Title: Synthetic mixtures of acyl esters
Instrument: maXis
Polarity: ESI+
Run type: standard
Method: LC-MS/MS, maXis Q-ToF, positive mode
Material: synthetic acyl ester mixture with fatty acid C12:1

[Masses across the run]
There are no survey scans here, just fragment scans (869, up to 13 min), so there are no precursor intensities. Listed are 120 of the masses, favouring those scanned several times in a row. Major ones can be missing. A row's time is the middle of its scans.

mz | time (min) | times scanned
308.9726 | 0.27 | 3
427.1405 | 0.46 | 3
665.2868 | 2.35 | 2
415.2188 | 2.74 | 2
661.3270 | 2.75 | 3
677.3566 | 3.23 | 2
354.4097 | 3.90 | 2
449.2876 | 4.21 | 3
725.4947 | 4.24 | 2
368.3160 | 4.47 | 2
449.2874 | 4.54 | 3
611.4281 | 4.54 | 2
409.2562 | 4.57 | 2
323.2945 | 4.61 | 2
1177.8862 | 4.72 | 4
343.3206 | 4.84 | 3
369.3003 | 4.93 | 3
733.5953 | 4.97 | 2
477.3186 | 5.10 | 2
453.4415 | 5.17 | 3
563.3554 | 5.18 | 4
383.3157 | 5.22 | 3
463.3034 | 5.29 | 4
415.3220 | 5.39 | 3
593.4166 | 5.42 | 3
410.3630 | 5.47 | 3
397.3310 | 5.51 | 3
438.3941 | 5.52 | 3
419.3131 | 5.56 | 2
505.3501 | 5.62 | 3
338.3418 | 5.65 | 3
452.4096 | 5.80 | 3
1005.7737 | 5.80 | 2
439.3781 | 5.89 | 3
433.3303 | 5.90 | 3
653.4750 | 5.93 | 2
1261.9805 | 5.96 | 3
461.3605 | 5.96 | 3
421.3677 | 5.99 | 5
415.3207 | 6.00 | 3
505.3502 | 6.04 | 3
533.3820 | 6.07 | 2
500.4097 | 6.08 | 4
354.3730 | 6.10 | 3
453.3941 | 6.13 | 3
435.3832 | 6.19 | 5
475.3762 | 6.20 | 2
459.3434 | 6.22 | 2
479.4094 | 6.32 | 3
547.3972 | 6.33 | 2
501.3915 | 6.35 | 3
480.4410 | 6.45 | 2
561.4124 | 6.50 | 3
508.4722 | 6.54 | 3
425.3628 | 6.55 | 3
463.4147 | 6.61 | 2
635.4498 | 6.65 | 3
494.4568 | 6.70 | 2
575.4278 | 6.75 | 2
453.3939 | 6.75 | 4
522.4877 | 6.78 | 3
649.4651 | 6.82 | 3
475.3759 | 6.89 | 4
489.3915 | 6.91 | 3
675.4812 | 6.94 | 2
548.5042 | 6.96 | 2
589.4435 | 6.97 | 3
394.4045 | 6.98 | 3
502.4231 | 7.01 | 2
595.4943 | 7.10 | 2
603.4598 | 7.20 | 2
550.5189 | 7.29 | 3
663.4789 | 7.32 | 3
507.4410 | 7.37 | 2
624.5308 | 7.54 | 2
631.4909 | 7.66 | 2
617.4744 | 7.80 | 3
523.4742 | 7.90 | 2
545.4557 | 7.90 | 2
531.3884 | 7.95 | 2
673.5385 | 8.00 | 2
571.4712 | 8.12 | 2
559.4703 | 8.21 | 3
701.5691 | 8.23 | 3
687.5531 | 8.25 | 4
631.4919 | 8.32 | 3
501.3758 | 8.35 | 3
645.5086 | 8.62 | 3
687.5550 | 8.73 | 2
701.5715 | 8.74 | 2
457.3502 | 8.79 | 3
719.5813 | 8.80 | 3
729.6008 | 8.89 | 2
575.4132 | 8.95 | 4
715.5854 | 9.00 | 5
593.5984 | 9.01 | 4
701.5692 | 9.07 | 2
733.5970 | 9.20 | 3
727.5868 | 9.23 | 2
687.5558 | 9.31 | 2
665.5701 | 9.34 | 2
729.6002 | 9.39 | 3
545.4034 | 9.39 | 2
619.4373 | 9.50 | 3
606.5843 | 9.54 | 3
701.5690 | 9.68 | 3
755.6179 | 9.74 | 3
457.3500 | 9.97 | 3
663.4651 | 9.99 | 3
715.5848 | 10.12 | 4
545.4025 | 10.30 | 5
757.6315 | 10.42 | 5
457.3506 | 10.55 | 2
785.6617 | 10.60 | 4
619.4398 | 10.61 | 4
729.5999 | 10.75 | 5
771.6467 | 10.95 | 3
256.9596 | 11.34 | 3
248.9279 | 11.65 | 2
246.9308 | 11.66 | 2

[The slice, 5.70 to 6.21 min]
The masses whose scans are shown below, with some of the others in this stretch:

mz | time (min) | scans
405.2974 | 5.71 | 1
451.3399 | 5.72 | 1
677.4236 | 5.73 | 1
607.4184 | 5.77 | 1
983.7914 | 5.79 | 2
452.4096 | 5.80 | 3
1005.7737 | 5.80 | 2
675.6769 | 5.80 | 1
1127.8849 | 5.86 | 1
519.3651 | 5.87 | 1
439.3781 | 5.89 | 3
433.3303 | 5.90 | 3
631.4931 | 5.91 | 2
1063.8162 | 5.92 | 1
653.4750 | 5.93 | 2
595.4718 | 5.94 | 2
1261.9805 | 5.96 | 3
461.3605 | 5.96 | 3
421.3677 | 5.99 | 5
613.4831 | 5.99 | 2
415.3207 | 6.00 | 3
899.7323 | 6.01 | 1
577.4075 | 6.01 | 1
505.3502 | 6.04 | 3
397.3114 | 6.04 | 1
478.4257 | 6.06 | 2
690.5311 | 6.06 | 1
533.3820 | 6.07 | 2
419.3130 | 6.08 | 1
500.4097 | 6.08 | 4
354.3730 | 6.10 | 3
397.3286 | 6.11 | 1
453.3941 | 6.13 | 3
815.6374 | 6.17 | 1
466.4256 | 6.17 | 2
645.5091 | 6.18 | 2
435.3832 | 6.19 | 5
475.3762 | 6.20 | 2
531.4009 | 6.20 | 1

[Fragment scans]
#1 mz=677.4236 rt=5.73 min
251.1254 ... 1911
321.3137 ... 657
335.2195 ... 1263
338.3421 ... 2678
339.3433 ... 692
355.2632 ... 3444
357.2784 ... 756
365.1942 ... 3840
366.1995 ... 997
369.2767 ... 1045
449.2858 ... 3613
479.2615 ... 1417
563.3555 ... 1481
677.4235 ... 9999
No confident formula. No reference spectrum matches.

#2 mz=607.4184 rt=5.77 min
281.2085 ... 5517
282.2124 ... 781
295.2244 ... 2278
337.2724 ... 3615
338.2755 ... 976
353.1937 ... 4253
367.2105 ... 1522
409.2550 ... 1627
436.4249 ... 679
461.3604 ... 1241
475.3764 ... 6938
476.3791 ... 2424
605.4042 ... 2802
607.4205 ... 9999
Neutral losses: C6H10O4 to 461.3604. No confident formula. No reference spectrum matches.

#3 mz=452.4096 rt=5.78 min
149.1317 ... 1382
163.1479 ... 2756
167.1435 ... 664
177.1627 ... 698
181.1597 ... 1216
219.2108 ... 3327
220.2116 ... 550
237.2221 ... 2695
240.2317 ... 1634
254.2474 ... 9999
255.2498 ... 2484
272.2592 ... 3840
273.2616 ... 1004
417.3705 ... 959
Ion formula probably C28H54NO3+. (p = 0.70).
Annotated peaks:
  m/z 417.3705 C28H49O2+
  m/z 254.2474 C16H32NO+
  m/z 240.2317 C15H30NO+
  m/z 219.2108 C16H27+
  m/z 177.1627 C13H21+
  m/z 163.1479 C12H19+
  m/z 149.1317 C11H17+

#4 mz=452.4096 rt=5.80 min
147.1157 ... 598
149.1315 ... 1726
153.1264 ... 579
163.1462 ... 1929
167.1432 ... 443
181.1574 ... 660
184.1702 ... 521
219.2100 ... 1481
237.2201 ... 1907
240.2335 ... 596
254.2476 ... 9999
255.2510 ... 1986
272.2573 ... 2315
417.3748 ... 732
Ion formula probably C28H54NO3+. (p = 0.70).
Annotated peaks:
  m/z 272.2573 C16H34NO2+
  m/z 254.2476 C16H32NO+
  m/z 237.2201 C16H29O+
  m/z 219.2100 C16H27+
  m/z 181.1574 C12H21O+
  m/z 167.1432 C11H19O+
  m/z 153.1264 C10H17O+
  m/z 149.1315 C11H17+
  m/z 147.1157 C11H15+

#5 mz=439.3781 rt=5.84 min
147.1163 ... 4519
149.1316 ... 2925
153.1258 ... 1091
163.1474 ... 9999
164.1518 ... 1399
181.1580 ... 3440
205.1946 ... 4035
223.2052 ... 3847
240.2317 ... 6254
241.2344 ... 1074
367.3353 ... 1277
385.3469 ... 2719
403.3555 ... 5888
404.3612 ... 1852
Likely formula C27H50O4 ([M+H]+, ion C27H51O4+). (p = 0.99). Likely class: Fatty Acyls.
Ranked candidates for C27H50O4 [M+H]+:
  18% C=CCCCCCCCCCC(=O)OCCCCCCCCCCCCCCC(=O)O
  4% 3-undec-10-enoyloxyhexadecanoic acid, C=CCCCCCCCCC(=O)OC(CCCCCCCCCCCCC)CC(=O)O
  3% C=CCCCCCCCCCC(=O)OC(CCCCCCCCCCCC)CC(=O)O (in silico)
  75% not listed
Annotated peaks:
  m/z 403.3555 C27H47O2+
  m/z 367.3353 C27H43+
  m/z 223.2052 C15H27O+
  m/z 205.1946 C15H25+
  m/z 181.1580 C12H21O+
  m/z 163.1474 C12H19+
  m/z 149.1316 C11H17+
  m/z 147.1163 C11H15+

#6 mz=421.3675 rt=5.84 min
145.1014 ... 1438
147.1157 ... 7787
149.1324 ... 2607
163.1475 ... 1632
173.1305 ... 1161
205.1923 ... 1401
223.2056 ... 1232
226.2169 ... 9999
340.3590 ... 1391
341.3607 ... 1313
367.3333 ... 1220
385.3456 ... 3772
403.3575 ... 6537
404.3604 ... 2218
Composition C27H49O3+; not identified further.

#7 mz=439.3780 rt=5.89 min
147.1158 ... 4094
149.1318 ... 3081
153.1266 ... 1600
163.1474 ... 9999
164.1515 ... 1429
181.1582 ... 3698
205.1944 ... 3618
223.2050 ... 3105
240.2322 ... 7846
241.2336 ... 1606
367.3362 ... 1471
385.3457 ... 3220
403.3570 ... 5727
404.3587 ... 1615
Likely formula C27H50O4 ([M+H]+, ion C27H51O4+). (p = 0.99). Likely class: Fatty Acyls.
Ranked candidates for C27H50O4 [M+H]+:
  18% C=CCCCCCCCCCC(=O)OCCCCCCCCCCCCCCC(=O)O
  4% 3-undec-10-enoyloxyhexadecanoic acid, C=CCCCCCCCCC(=O)OC(CCCCCCCCCCCCC)CC(=O)O
  3% C=CCCCCCCCCCC(=O)OC(CCCCCCCCCCCC)CC(=O)O (in silico)
  75% not listed
Annotated peaks:
  m/z 403.3570 C27H47O2+
  m/z 385.3457 C27H45O+
  m/z 367.3362 C27H43+
  m/z 223.2050 C15H27O+
  m/z 205.1944 C15H25+
  m/z 181.1582 C12H21O+
  m/z 163.1474 C12H19+
  m/z 153.1266 C10H17O+
  m/z 149.1318 C11H17+
  m/z 147.1158 C11H15+

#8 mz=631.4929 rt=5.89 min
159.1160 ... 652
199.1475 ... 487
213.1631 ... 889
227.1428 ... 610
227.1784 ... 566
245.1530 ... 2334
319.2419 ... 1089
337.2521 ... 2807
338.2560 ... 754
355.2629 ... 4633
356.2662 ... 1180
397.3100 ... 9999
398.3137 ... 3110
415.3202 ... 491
Likely CCCCC=CCCCCCCCCC(=O)OC1CCC2(C)C(C1)CC(O)C1C2CC(O)C2(C)C(C(C)CCC(=O)O)CCC12 or a close isomer (C39H66O6, [M+H]+). (p = 0.75). Likely class: Steroids and steroid derivatives.
Annotated peaks:
  m/z 415.3202 C27H43O3+
  m/z 397.3100 C27H41O2+
  m/z 355.2629 C24H35O2+
  m/z 337.2521 C24H33O+
  m/z 319.2419 C24H31+
  m/z 245.1530 C16H21O2+
  m/z 227.1784 C17H23+
  m/z 227.1428 C16H19O+
  m/z 213.1631 C16H21+
  m/z 199.1475 C15H19+
  m/z 159.1160 C12H15+

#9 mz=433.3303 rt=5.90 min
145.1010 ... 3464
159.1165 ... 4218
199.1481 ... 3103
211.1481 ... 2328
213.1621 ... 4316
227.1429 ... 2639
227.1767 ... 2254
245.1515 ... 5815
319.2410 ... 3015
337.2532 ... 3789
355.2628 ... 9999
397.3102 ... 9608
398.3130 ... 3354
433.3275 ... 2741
Composition C27H45O4+; not identified further. (p = 0.98). Likely class: Steroids and steroid derivatives.
Ranked candidates for C27H46O5 [M+H-H2O]+:
  39% CC(C)OC(=O)CCC(C)C1CCC2C3C(O)CC4CC(O)CCC4(C)C3CC(O)C12C
  12% CCCOC(=O)CCC(C)C1CCC2C3C(O)CC4CC(O)CCC4(C)C3CC(O)C12C
  4% CC(C)OC1CC2CC(O)CCC2(C)C2CC(O)C3(C)C(C(C)CCC(=O)O)CCC3C12
  4% CC(C)OC1CCC2(C)C(C1)CC(O)C1C2CC(O)C2(C)C(C(C)CCC(=O)O)CCC12
  41% not listed
Annotated peaks:
  m/z 433.3275 C27H45O4+ precursor
  m/z 397.3102 C27H41O2+
  m/z 355.2628 C24H35O2+
  m/z 319.2410 C24H31+
  m/z 227.1429 C16H19O+
  m/z 213.1621 C16H21+
  m/z 211.1481 C16H19+
  m/z 199.1481 C15H19+
  m/z 159.1165 C12H15+
  m/z 145.1010 C11H13+

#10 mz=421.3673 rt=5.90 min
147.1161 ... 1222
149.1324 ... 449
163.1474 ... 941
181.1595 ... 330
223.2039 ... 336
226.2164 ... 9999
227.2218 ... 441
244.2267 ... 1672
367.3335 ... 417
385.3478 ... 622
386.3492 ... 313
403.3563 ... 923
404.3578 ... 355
Composition C27H49O3+; not identified further. Another ion of the same compound would help confirm this. Some main peaks are unassigned, so the spectrum may be mixed.

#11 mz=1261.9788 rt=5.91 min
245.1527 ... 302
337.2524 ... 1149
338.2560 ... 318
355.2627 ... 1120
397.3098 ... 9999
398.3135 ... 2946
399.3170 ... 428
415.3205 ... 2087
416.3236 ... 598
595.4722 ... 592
Appears at about the same time as scan 8, and the two masses fit one molecule, C39H66O6, as [M+H]+ there and [2M+H]+ here. [2M+H]+ of C39H66O6; a weak lead is CCCCC=CCCCCCCCCC(=O)OC1CCC2(C)C(C1)CC(O)C1C2CC(O)C2(C)C(C(C)CCC(=O)O)CCC12 or something close to it. (p = 0.70). Likely class: Steroids and steroid derivatives. Another ion of the same compound would help confirm this.
Annotated peaks:
  m/z 415.3205 C27H43O3+
  m/z 397.3098 C27H41O2+
  m/z 355.2627 C24H35O2+
  m/z 337.2524 C24H33O+

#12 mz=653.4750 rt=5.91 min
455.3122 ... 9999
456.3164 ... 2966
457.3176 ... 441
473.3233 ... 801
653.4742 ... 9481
Appears at about the same time as scan 8, and together they fit one molecule, C39H66O6, as [M+H]+ there and [M+Na]+ here. Likely CCCCC=CCCCCCCCCC(=O)OC1CCC2(C)C(C1)CC(O)C1C2CC(O)C2(C)C(C(C)CCC(=O)O)CCC12 or a close isomer (C39H66O6, [M+Na]+). (p = 0.70) Likely class: Steroids and steroid derivatives. Another ion of the same compound would help confirm this.

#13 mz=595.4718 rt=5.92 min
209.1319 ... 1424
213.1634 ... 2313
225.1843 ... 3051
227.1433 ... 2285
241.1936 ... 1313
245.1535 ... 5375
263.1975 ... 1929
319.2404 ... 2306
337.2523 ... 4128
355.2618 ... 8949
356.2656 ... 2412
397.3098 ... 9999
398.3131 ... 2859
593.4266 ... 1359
No confident formula. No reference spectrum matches.

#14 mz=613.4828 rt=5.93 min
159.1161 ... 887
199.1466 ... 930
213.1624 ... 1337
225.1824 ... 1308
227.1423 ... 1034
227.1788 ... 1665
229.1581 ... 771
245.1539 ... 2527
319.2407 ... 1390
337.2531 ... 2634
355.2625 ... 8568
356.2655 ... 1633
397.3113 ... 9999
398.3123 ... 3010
Elutes with scan 8, and together they fit one molecule, C39H66O6, as [M+H]+ there and [M+H-H2O]+ here. So this ion is probably C39H65O5+.

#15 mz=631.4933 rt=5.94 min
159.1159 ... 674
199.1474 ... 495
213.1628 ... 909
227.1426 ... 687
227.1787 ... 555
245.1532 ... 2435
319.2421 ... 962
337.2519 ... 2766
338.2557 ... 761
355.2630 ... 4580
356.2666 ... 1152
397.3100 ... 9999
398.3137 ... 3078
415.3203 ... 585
Likely CCCCC=CCCCCCCCCC(=O)OC1CCC2(C)C(C1)CC(O)C1C2CC(O)C2(C)C(C(C)CCC(=O)O)CCC12 or a close isomer (C39H66O6, [M+H]+). (p = 0.75). Likely class: Steroids and steroid derivatives.
Annotated peaks:
  m/z 415.3203 C27H43O3+
  m/z 397.3100 C27H41O2+
  m/z 355.2630 C24H35O2+
  m/z 337.2519 C24H33O+
  m/z 319.2421 C24H31+
  m/z 245.1532 C16H21O2+
  m/z 227.1787 C17H23+
  m/z 227.1426 C16H19O+
  m/z 213.1628 C16H21+
  m/z 199.1474 C15H19+
  m/z 159.1159 C12H15+

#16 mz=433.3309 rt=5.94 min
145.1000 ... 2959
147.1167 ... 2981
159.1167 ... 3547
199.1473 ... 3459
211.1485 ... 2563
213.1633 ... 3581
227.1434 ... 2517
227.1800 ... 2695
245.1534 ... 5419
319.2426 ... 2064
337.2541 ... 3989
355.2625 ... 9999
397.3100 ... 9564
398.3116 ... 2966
Composition C27H45O4+; not identified further. (p = 0.98). Likely class: Steroids and steroid derivatives.
Ranked candidates for C27H46O5 [M+H-H2O]+:
  39% CC(C)OC(=O)CCC(C)C1CCC2C3C(O)CC4CC(O)CCC4(C)C3CC(O)C12C
  12% CCCOC(=O)CCC(C)C1CCC2C3C(O)CC4CC(O)CCC4(C)C3CC(O)C12C
  4% CC(C)OC1CC2CC(O)CCC2(C)C2CC(O)C3(C)C(C(C)CCC(=O)O)CCC3C12
  4% CC(C)OC1CCC2(C)C(C1)CC(O)C1C2CC(O)C2(C)C(C(C)CCC(=O)O)CCC12
  41% not listed
Annotated peaks:
  m/z 397.3100 C27H41O2+
  m/z 355.2625 C24H35O2+
  m/z 245.1534 C16H21O2+
  m/z 213.1633 C16H21+
  m/z 199.1473 C15H19+
  m/z 159.1167 C12H15+
  m/z 147.1167 C11H15+
  m/z 145.1000 C11H13+

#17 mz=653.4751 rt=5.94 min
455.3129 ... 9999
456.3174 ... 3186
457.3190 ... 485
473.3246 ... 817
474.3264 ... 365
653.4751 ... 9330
Elutes with scan 8, and together they fit one molecule, C39H66O6, as [M+H]+ there and [M+Na]+ here. Likely CCCCC=CCCCCCCCCC(=O)OC1CCC2(C)C(C1)CC(O)C1C2CC(O)C2(C)C(C(C)CCC(=O)O)CCC12 or a close isomer (C39H66O6, [M+Na]+). (p = 0.70). Likely class: Steroids and steroid derivatives. Another ion of the same compound would help confirm this.
Annotated peaks:
  m/z 653.4751 C39H66NaO6+ precursor
  m/z 473.3246 C29H45O5+

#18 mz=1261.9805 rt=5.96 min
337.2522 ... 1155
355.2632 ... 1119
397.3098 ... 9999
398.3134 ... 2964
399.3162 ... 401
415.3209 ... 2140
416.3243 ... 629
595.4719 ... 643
Appears at about the same time as scan 8, and the two masses fit one molecule, C39H66O6, as [M+H]+ there and [2M+H]+ here. Likely CCCCC=CCCCCCCCCC(=O)OC1CCC2(C)C(C1)CC(O)C1C2CC(O)C2(C)C(C(C)CCC(=O)O)CCC12 or a close isomer (C39H66O6, [2M+H]+). (p = 0.70). Likely class: Steroids and steroid derivatives. Another ion of the same compound would help confirm this.
Annotated peaks:
  m/z 415.3209 C27H43O3+
  m/z 397.3098 C27H41O2+
  m/z 355.2632 C24H35O2+
  m/z 337.2522 C24H33O+

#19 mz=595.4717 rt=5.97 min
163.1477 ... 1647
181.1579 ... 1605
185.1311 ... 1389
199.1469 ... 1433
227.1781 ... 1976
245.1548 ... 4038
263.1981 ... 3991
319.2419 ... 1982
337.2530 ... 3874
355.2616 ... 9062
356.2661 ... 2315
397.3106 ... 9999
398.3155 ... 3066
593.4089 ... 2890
Small ions: 163.1477 C12H19+. No confident formula. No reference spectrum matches.

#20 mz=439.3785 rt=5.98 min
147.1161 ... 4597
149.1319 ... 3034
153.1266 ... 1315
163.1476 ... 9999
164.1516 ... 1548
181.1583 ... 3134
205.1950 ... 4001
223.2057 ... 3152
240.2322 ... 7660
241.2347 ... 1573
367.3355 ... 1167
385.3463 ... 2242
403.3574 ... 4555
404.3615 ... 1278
Likely formula C27H50O4 ([M+H]+, ion C27H51O4+). (p = 0.99).
Ranked candidates for C27H50O4 [M+H]+:
  18% C=CCCCCCCCCCC(=O)OCCCCCCCCCCCCCCC(=O)O
  4% 3-undec-10-enoyloxyhexadecanoic acid, C=CCCCCCCCCC(=O)OC(CCCCCCCCCCCCC)CC(=O)O
  3% C=CCCCCCCCCCC(=O)OC(CCCCCCCCCCCC)CC(=O)O (in silico)
  75% not listed
Annotated peaks:
  m/z 385.3463 C27H45O+
  m/z 367.3355 C27H43+
  m/z 223.2057 C15H27O+
  m/z 205.1950 C15H25+
  m/z 181.1583 C12H21O+
  m/z 163.1476 C12H19+
  m/z 153.1266 C10H17O+
  m/z 149.1319 C11H17+
  m/z 147.1161 C11H15+

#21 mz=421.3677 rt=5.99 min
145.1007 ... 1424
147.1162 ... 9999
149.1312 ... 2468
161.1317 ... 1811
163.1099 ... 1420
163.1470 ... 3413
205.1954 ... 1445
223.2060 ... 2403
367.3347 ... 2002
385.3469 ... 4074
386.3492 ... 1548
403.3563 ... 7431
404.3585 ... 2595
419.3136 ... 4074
Composition C27H49O3+; not identified further. (p = 0.91).
Annotated peaks:
  m/z 403.3563 C27H47O2+
  m/z 367.3347 C27H43+
  m/z 163.1470 C12H19+
  m/z 161.1317 C12H17+
  m/z 149.1312 C11H17+
  m/z 147.1162 C11H15+
  m/z 145.1007 C11H13+

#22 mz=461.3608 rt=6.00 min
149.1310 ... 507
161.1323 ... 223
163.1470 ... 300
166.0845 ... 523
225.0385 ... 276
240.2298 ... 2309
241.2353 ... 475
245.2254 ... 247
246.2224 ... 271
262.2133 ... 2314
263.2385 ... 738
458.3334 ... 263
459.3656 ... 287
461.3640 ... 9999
Comes out with scan 5, and the two masses fit one molecule, C27H50O4, as [M+H]+ there and [M+Na]+ here. From this scan alone: Small ions: 163.1470 C12H19+, 161.1323 C12H17+. No confident formula. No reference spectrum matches.

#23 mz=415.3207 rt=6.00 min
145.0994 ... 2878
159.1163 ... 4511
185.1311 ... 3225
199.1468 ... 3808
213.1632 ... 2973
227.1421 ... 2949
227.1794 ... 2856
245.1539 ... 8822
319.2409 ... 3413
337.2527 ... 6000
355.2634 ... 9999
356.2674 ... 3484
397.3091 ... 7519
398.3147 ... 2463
Composition C27H43O3+; not identified further. (p = 1.00). Likely class: Steroids and steroid derivatives.
Annotated peaks:
  m/z 397.3091 C27H41O2+
  m/z 355.2634 C24H35O2+
  m/z 337.2527 C24H33O+
  m/z 319.2409 C24H31+
  m/z 227.1794 C17H23+
  m/z 227.1421 C16H19O+
  m/z 213.1632 C16H21+
  m/z 199.1468 C15H19+
  m/z 185.1311 C14H17+
  m/z 159.1163 C12H15+

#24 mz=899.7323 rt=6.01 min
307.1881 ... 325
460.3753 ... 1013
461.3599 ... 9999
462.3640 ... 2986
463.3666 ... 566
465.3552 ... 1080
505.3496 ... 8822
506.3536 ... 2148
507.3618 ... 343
Likely formula C27H50O4 ([2M+Na]+, ion C54H100NaO8+). (p = 0.92) Likely class: Fatty Acyls. Another ion of the same compound would help confirm this.

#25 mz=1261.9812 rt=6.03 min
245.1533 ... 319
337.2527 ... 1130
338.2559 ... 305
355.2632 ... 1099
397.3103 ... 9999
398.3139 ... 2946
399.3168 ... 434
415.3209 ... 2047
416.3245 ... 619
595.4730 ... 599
Comes out with scan 8, and the two masses fit one molecule, C39H66O6, as [M+H]+ there and [2M+H]+ here. Likely CCCCC=CCCCCCCCCC(=O)OC1CCC2(C)C(C1)CC(O)C1C2CC(O)C2(C)C(C(C)CCC(=O)O)CCC12 or a close isomer (C39H66O6, [2M+H]+). (p = 0.70). Likely class: Steroids and steroid derivatives. Another ion of the same compound would help confirm this.
Annotated peaks:
  m/z 415.3209 C27H43O3+
  m/z 397.3103 C27H41O2+
  m/z 355.2632 C24H35O2+
  m/z 337.2527 C24H33O+

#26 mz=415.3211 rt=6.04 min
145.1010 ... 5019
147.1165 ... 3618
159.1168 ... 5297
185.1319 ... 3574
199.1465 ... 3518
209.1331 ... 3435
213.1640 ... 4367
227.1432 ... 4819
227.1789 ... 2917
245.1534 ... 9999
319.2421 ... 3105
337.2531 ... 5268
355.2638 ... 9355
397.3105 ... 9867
[M+H-2H2O]+ of C27H46O5; a weak lead is CC(C)OC(=O)CCC(C)C1CCC2C3C(O)CC4CC(O)CCC4(C)C3CC(O)C12C or something close to it. (p = 0.51). Likely class: Steroids and steroid derivatives.
Ranked candidates for C27H46O5 [M+H-2H2O]+:
  39% CC(C)OC(=O)CCC(C)C1CCC2C3C(O)CC4CC(O)CCC4(C)C3CC(O)C12C
  12% CCCOC(=O)CCC(C)C1CCC2C3C(O)CC4CC(O)CCC4(C)C3CC(O)C12C
  6% CC(C)OC1CCC2(C)C(C1)CC(O)C1C2CC(O)C2(C)C(C(C)CCC(=O)O)CCC12
  43% not listed
Annotated peaks:
  m/z 319.2421 C24H31+
  m/z 245.1534 C16H21O2+
  m/z 227.1789 C17H23+
  m/z 227.1432 C16H19O+
  m/z 213.1640 C16H21+
  m/z 199.1465 C15H19+
  m/z 185.1319 C14H17+
  m/z 159.1168 C12H15+
  m/z 147.1165 C11H15+
  m/z 145.1010 C11H13+

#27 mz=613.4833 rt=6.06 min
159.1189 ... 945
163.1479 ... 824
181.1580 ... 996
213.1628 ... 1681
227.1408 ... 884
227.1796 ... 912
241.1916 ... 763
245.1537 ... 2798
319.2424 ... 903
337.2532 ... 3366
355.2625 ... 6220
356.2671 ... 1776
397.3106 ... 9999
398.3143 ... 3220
Elutes with scan 8, and together they fit one molecule, C39H66O6, as [M+H]+ there and [M+H-H2O]+ here. So this ion is probably C39H65O5+.

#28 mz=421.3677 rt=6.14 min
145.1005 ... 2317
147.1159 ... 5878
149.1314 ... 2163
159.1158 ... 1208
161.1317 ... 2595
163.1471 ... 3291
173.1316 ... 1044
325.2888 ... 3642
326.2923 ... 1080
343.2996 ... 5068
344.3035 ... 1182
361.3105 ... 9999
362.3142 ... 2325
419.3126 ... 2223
Elutes with scan 24, and the two masses fit one molecule, C27H50O4, as [2M+Na]+ there and [M+H-H2O]+ here. That would make the ion C27H49O3+.
Annotated peaks:
  m/z 343.2996 C24H39O+
  m/z 325.2888 C24H37+
  m/z 173.1316 C13H17+
  m/z 163.1471 C12H19+
  m/z 161.1317 C12H17+
  m/z 159.1158 C12H15+
  m/z 149.1314 C11H17+
  m/z 147.1159 C11H15+
  m/z 145.1005 C11H13+

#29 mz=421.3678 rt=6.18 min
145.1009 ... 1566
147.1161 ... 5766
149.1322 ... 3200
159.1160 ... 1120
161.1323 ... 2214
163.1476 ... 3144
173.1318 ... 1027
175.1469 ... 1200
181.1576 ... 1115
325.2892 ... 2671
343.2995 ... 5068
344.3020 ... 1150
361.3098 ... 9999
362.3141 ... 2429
Appears at about the same time as scan 24, and the two masses fit one molecule, C27H50O4, as [2M+Na]+ there and [M+H-H2O]+ here. The ion is then C27H49O3+.
Annotated peaks:
  m/z 361.3098 C24H41O2+
  m/z 343.2995 C24H39O+
  m/z 181.1576 C12H21O+
  m/z 175.1469 C13H19+
  m/z 173.1318 C13H17+
  m/z 163.1476 C12H19+
  m/z 161.1323 C12H17+
  m/z 159.1160 C12H15+
  m/z 149.1322 C11H17+
  m/z 147.1161 C11H15+
  m/z 145.1009 C11H13+

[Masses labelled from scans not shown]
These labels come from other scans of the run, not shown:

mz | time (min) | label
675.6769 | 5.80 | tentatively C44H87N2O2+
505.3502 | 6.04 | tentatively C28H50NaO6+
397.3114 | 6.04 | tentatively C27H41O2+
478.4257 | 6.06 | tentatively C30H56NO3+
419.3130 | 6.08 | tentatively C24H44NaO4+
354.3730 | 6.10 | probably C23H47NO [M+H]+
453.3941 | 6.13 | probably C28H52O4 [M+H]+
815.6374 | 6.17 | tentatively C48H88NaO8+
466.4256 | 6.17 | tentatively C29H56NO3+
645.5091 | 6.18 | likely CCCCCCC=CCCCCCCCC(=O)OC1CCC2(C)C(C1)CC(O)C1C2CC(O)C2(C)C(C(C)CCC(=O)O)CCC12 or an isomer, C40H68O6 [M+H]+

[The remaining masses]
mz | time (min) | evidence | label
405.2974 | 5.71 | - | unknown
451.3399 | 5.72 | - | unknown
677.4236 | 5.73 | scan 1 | unknown
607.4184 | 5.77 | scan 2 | unknown
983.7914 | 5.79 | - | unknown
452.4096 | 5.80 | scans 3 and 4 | tentatively C28H54NO3+
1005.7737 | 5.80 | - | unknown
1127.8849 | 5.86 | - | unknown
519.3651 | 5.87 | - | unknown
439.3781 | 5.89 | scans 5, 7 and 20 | probably C27H50O4 [M+H]+
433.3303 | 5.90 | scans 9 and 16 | C27H45O4+
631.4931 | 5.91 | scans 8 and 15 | likely CCCCC=CCCCCCCCCC(=O)OC1CCC2(C)C(C1)CC(O)C1C2CC(O)C2(C)C(C(C)CCC(=O)O)CCC12 or an isomer, C39H66O6 [M+H]+
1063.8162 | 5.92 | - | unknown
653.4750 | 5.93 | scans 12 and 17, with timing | probably [M+Na]+ of the molecule that gives 631.4931 (C39H66O6)
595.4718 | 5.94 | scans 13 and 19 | unknown
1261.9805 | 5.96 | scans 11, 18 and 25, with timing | probably [2M+H]+ of the molecule that gives 631.4931 (C39H66O6)
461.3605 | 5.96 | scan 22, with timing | probably [M+Na]+ of the molecule that gives 439.3781 (C27H50O4)
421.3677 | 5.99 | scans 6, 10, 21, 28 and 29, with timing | probably [M+H-H2O]+ of the molecule that gives 899.7323 (C27H50O4)
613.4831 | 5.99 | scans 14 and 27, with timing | probably [M+H-H2O]+ of the molecule that gives 631.4931 (C39H66O6)
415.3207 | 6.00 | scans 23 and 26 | tentatively CC(C)OC(=O)CCC(C)C1CCC2C3C(O)CC4CC(O)CCC4(C)C3CC(O)C12C or an isomer, C27H46O5 [M+H-2H2O]+
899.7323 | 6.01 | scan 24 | probably C27H50O4 [2M+Na]+
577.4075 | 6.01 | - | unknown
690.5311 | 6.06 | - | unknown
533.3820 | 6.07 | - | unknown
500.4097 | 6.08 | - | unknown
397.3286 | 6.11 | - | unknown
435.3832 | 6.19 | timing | probably [M+H-H2O]+ of the molecule that gives 453.3941 (C28H52O4)
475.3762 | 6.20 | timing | probably [M+Na]+ of the molecule that gives 453.3941 (C28H52O4)
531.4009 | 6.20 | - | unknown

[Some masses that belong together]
- At 5.89 min, 2 masses probably come from one molecule, C27H50O4: 439.3781 [M+H]+ and 461.3605 [M+Na]+.
- At 5.91 min, 4 masses probably come from one molecule, likely CCCCC=CCCCCCCCCC(=O)OC1CCC2(C)C(C1)CC(O)C1C2CC(O)C2(C)C(C(C)CCC(=O)O)CCC12 or an isomer (C39H66O6): 631.4931 [M+H]+, 653.4750 [M+Na]+, 613.4831 [M+H-H2O]+ and 1261.9805 [2M+H]+.
- At 6.01 min, 2 masses probably come from one molecule, C27H50O4: 899.7323 [2M+Na]+ and 421.3677 [M+H-H2O]+.
- At 6.13 min, 3 masses probably come from one molecule, C28H52O4: 453.3941 [M+H]+, 475.3762 [M+Na]+ and 435.3832 [M+H-H2O]+.